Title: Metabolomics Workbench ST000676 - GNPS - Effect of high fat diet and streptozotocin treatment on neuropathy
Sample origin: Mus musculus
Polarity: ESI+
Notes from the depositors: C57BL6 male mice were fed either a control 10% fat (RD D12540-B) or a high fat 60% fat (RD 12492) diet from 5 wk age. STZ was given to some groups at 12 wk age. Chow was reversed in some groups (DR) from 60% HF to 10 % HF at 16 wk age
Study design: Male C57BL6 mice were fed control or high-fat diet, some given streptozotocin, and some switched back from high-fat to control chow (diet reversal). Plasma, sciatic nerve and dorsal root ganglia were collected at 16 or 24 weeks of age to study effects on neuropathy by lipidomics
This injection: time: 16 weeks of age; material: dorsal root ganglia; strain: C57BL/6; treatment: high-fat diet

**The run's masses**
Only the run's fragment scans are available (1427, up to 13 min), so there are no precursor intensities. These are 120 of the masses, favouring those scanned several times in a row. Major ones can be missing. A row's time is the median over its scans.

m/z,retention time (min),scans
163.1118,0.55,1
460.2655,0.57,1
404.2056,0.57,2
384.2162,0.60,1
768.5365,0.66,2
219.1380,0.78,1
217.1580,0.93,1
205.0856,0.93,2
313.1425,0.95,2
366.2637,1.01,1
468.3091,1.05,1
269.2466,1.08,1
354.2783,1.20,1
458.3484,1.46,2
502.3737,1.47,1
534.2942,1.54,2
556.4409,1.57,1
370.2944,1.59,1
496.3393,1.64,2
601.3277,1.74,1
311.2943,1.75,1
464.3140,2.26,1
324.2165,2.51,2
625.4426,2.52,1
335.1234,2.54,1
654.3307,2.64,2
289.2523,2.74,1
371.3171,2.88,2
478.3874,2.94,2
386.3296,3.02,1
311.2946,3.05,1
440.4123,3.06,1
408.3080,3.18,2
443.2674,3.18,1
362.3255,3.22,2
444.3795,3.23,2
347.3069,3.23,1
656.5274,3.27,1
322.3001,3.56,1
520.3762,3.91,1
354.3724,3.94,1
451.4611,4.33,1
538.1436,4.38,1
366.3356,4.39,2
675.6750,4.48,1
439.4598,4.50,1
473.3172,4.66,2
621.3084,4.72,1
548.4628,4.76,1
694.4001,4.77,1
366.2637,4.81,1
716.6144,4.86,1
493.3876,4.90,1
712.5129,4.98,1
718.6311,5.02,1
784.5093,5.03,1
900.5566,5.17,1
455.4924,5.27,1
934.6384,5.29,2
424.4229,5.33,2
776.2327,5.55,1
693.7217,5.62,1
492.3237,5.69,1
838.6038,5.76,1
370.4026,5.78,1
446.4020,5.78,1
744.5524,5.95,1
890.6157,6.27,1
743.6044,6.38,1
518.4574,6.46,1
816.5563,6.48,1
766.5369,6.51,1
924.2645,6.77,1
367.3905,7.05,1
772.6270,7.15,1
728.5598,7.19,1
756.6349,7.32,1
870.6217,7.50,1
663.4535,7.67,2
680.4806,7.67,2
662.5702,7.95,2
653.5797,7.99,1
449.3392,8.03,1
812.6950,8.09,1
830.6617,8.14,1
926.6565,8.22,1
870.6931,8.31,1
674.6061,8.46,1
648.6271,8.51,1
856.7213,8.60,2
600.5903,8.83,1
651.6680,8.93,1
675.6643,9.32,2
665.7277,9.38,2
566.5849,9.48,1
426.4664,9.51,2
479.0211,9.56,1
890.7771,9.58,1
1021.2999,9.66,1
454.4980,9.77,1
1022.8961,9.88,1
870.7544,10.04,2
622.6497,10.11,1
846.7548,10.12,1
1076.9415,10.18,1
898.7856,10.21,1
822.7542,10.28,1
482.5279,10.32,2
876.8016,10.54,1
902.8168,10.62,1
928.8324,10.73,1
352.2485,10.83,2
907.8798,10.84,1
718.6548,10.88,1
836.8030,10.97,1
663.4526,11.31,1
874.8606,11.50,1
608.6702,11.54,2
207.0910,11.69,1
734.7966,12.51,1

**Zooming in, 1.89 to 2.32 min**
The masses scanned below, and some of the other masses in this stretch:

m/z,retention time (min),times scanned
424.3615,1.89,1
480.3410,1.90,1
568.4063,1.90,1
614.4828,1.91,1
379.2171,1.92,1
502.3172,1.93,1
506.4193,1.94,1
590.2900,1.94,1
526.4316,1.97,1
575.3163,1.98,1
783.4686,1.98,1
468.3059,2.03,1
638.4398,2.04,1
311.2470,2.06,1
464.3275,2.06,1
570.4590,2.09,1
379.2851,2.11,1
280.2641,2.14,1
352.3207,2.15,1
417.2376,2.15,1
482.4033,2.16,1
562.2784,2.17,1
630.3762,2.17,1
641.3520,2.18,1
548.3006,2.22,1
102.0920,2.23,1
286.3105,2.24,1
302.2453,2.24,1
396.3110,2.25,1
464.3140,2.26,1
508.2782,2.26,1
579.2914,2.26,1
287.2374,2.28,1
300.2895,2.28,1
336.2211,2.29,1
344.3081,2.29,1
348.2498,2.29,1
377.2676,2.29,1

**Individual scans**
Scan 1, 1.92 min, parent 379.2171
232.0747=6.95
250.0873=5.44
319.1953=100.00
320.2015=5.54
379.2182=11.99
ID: Best formula C24H27FN2O as [M+H]+; not identified further.
Assigned peaks: m/z 232.0747 C16H10NO+; m/z 319.1953 C22H25NO+•; m/z 379.2182 C24H28FN2O+ (precursor)

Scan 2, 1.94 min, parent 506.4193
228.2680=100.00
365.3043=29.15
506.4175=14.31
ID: Ion formula probably C31H56NO4+. This scan alone may not settle the call.
Assigned peaks: m/z 228.2680 C15H34N+; m/z 365.3043 C23H41O3+; m/z 506.4175 C31H56NO4+ (precursor)

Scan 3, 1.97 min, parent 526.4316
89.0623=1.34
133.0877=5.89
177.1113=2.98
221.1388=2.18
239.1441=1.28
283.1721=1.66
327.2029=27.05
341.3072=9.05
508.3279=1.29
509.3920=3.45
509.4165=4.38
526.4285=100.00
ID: C27H60NO8+; most likely C27H56O8 as [M+NH4]+. No structure assigned. This scan alone may not settle the call.
Assigned peaks: m/z 327.2029 C14H31O8+; m/z 526.4285 C27H60NO8+ (precursor)

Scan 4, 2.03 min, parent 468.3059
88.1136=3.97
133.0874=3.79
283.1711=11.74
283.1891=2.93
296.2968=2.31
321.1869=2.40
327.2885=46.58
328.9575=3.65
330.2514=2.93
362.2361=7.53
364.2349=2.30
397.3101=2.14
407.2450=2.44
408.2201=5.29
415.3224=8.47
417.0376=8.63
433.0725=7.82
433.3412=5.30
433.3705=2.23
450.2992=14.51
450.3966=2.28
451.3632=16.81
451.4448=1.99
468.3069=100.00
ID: Fragments are those of a lysophosphatidylethanolamine. Mass fits LPE 17:0, C22H46NO7P, as [M+H]+.
Assigned peaks: m/z 296.2968 C19H38NO+; m/z 327.2885 C20H39O3+; m/z 397.3101 C20H46O5P+ (loss of C2HNO2); m/z 450.2992 C22H45NO6P+ (loss of H2O); m/z 468.3069 C22H47NO7P+ (precursor)

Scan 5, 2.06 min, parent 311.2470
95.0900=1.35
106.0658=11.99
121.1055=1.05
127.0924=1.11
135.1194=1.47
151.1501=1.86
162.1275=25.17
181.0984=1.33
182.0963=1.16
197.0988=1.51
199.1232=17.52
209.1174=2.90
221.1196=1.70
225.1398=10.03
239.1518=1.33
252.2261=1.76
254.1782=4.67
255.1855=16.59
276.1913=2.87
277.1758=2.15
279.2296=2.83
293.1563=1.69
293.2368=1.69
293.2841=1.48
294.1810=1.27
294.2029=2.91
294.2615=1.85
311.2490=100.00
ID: [M+H]+ of C21H30N2; best candidate, uncertain: N-butan-2-yl-4-[[4-(butan-2-ylamino)phenyl]methyl]aniline, CCC(C)Nc1ccc(Cc2ccc(NC(C)CC)cc2)cc1.
Possible structures for C21H30N2 [M+H]+ (probability): N-butan-2-yl-4-[[4-(butan-2-ylamino)phenyl]methyl]aniline, CCC(C)Nc1ccc(Cc2ccc(NC(C)CC)cc2)cc1 0.65; 4-[(4-amino-3-butan-2-ylphenyl)methyl]-2-butan-2-ylaniline, CCC(C)c1cc(Cc2ccc(N)c(C(C)CC)c2)ccc1N 0.04; none of these 0.31
Assigned peaks: m/z 106.0658 C7H8N+; m/z 162.1275 C11H16N+; m/z 182.0963 C13H12N+; m/z 199.1232 C13H15N2+; m/z 225.1398 C15H17N2+ (loss of C6H14); m/z 254.1782 C17H22N2+•; m/z 255.1855 C17H23N2+ (loss of C4H8); m/z 311.2490 C21H31N2+ (precursor)

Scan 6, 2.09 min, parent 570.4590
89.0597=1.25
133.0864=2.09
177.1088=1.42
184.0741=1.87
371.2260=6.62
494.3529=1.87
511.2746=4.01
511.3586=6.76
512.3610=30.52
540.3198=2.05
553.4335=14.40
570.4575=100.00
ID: C29H64NO9+; most likely C29H60O9 as [M+NH4]+. No structure assigned.

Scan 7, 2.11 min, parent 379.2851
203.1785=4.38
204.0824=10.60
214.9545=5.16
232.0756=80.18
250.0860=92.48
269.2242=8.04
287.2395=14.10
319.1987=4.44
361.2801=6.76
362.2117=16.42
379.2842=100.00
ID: Ion formula probably C23H39O4+. This scan alone may not settle the call. Some main peaks are unassigned, so the spectrum may be mixed.

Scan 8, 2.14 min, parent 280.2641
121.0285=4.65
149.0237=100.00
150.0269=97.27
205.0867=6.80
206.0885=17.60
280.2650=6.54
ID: Ion formula probably C18H34NO+. Another ion of the same compound would help confirm this. Some main peaks are unassigned, so the spectrum may be mixed.

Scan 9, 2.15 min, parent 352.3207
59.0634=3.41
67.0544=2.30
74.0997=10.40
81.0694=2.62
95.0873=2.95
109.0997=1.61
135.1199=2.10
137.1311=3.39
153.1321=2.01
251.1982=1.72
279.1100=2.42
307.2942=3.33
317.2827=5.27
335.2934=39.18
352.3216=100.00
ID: Ion formula probably C22H42NO2+. This scan alone may not settle the call.
Assigned peaks: m/z 67.0544 C5H7+; m/z 81.0694 C6H9+; m/z 317.2827 C22H37O+ (loss of H2O + NH3); m/z 335.2934 C22H39O2+ (loss of NH3); m/z 352.3216 C22H42NO2+ (precursor)

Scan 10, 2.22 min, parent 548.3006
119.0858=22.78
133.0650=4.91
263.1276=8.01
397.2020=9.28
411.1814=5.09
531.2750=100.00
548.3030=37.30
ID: C33H42NO6+; most likely C33H38O6 as [M+NH4]+. No structure assigned.
Assigned peaks: m/z 119.0858 C9H11+; m/z 133.0650 C9H9O+; m/z 263.1276 C15H19O4+; m/z 397.2020 C24H29O5+; m/z 411.1814 C24H27O6+; m/z 531.2750 C33H39O6+ (loss of NH3); m/z 548.3030 C33H42NO6+ (precursor)

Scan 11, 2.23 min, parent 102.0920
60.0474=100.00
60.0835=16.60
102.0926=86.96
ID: Ion formula probably C5H12NO+.

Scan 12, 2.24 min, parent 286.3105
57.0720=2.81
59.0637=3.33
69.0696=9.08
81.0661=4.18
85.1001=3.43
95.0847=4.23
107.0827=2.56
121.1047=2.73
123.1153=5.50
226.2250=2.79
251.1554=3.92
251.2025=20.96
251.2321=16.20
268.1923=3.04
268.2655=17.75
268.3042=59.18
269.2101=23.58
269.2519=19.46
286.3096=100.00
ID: Ion formula probably C18H40NO+.

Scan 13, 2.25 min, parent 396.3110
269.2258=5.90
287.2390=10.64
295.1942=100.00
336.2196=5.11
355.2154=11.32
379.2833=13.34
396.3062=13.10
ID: Ion formula probably C23H42NO4+. This scan alone may not settle the call. Some main peaks are unassigned, so the spectrum may be mixed.

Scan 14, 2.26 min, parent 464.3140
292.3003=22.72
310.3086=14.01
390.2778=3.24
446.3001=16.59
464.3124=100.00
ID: Composition C23H47NO6P+; not identified further. This scan alone may not settle the call.

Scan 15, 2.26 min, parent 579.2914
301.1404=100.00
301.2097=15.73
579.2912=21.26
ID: Ion formula probably C32H44NaO8+.
Assigned peaks: m/z 301.1404 C16H22NaO4+; m/z 579.2912 C32H44NaO8+ (precursor)

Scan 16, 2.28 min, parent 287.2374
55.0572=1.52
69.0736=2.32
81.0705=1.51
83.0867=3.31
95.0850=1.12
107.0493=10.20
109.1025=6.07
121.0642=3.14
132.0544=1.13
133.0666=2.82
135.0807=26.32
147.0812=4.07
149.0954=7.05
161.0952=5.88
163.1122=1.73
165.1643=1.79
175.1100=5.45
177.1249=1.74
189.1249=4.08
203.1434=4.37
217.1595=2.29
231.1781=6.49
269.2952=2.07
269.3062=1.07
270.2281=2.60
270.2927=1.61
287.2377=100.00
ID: Ion formula probably C20H31O+. This scan alone may not settle the call.
Possible structures for C20H30O [M+H]+ (probability): 14-Isopropylpodocarpa-8,11,13-trien-13-ol, CC(C)c1c(O)ccc2c1CCC1C(C)(C)CCCC21C 0.14; Ferruginol, CC(C)c1cc2c(cc1O)C1(C)CCCC(C)(C)C1CC2 0.10; 11-oxomiltiradiene, CC(C)C1=CC(=O)C2=C(CCC3C(C)(C)CCCC23C)C1 0.03; none of these 0.73
Assigned peaks: m/z 81.0705 C6H9+; m/z 95.0850 C7H11+; m/z 107.0493 C7H7O+; m/z 121.0642 C8H9O+; m/z 135.0807 C9H11O+; m/z 147.0812 C10H11O+; m/z 149.0954 C10H13O+; m/z 163.1122 C11H15O+; m/z 165.1643 C12H21+; m/z 203.1434 C14H19O+ (loss of C6H12); m/z 217.1595 C15H21O+ (loss of C5H10); m/z 287.2377 C20H31O+ (precursor)

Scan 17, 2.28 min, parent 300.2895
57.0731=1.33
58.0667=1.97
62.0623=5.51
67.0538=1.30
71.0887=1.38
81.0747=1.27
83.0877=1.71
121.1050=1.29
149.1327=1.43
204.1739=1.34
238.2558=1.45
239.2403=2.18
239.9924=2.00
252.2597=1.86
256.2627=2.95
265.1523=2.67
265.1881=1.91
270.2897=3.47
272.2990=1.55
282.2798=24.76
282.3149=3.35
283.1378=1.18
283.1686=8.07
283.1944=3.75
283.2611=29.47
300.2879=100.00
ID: Composition C18H38NO2+; not identified further.

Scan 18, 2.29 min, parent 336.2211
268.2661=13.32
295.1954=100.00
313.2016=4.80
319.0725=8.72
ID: Candidate ion formulas, none certain: C16H34NO4S+ 0.22.

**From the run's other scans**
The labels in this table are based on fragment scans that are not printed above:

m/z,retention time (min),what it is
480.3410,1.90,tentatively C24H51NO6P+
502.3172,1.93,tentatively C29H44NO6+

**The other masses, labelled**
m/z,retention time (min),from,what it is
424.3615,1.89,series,"likely an ethoxylated polymer, in a series with steps of C2H4O"
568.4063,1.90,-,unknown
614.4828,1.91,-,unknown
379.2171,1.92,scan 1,probably C24H27FN2O [M+H]+
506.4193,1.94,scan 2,tentatively C31H56NO4+
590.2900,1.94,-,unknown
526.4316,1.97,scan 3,probably C27H56O8 [M+NH4]+
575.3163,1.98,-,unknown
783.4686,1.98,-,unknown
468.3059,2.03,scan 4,"LPE 17:0, C22H46NO7P [M+H]+"
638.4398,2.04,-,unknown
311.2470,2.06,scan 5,"tentatively N-butan-2-yl-4-[[4-(butan-2-ylamino)phenyl]methyl]aniline, C21H30N2 [M+H]+, usually a lab contaminant"
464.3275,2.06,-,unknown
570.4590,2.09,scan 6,probably C29H60O9 [M+NH4]+
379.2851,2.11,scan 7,tentatively C23H39O4+ (the spectrum may be mixed)
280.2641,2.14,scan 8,tentatively C18H34NO+ (the spectrum may be mixed)
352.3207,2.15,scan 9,tentatively C22H42NO2+
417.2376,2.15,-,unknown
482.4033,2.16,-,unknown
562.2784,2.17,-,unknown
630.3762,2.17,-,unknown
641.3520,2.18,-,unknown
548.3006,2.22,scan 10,probably C33H38O6 [M+NH4]+
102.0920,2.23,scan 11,tentatively C5H12NO+
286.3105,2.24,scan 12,tentatively C18H40NO+
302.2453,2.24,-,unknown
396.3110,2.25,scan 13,tentatively C23H42NO4+ (the spectrum may be mixed)
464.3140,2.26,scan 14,probably C23H47NO6P+
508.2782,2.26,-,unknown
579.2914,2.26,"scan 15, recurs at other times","tentatively C32H44NaO8+ (perhaps background, or a peak's tail)"
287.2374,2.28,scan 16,tentatively C20H31O+
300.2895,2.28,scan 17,probably C18H38NO2+
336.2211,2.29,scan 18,unknown
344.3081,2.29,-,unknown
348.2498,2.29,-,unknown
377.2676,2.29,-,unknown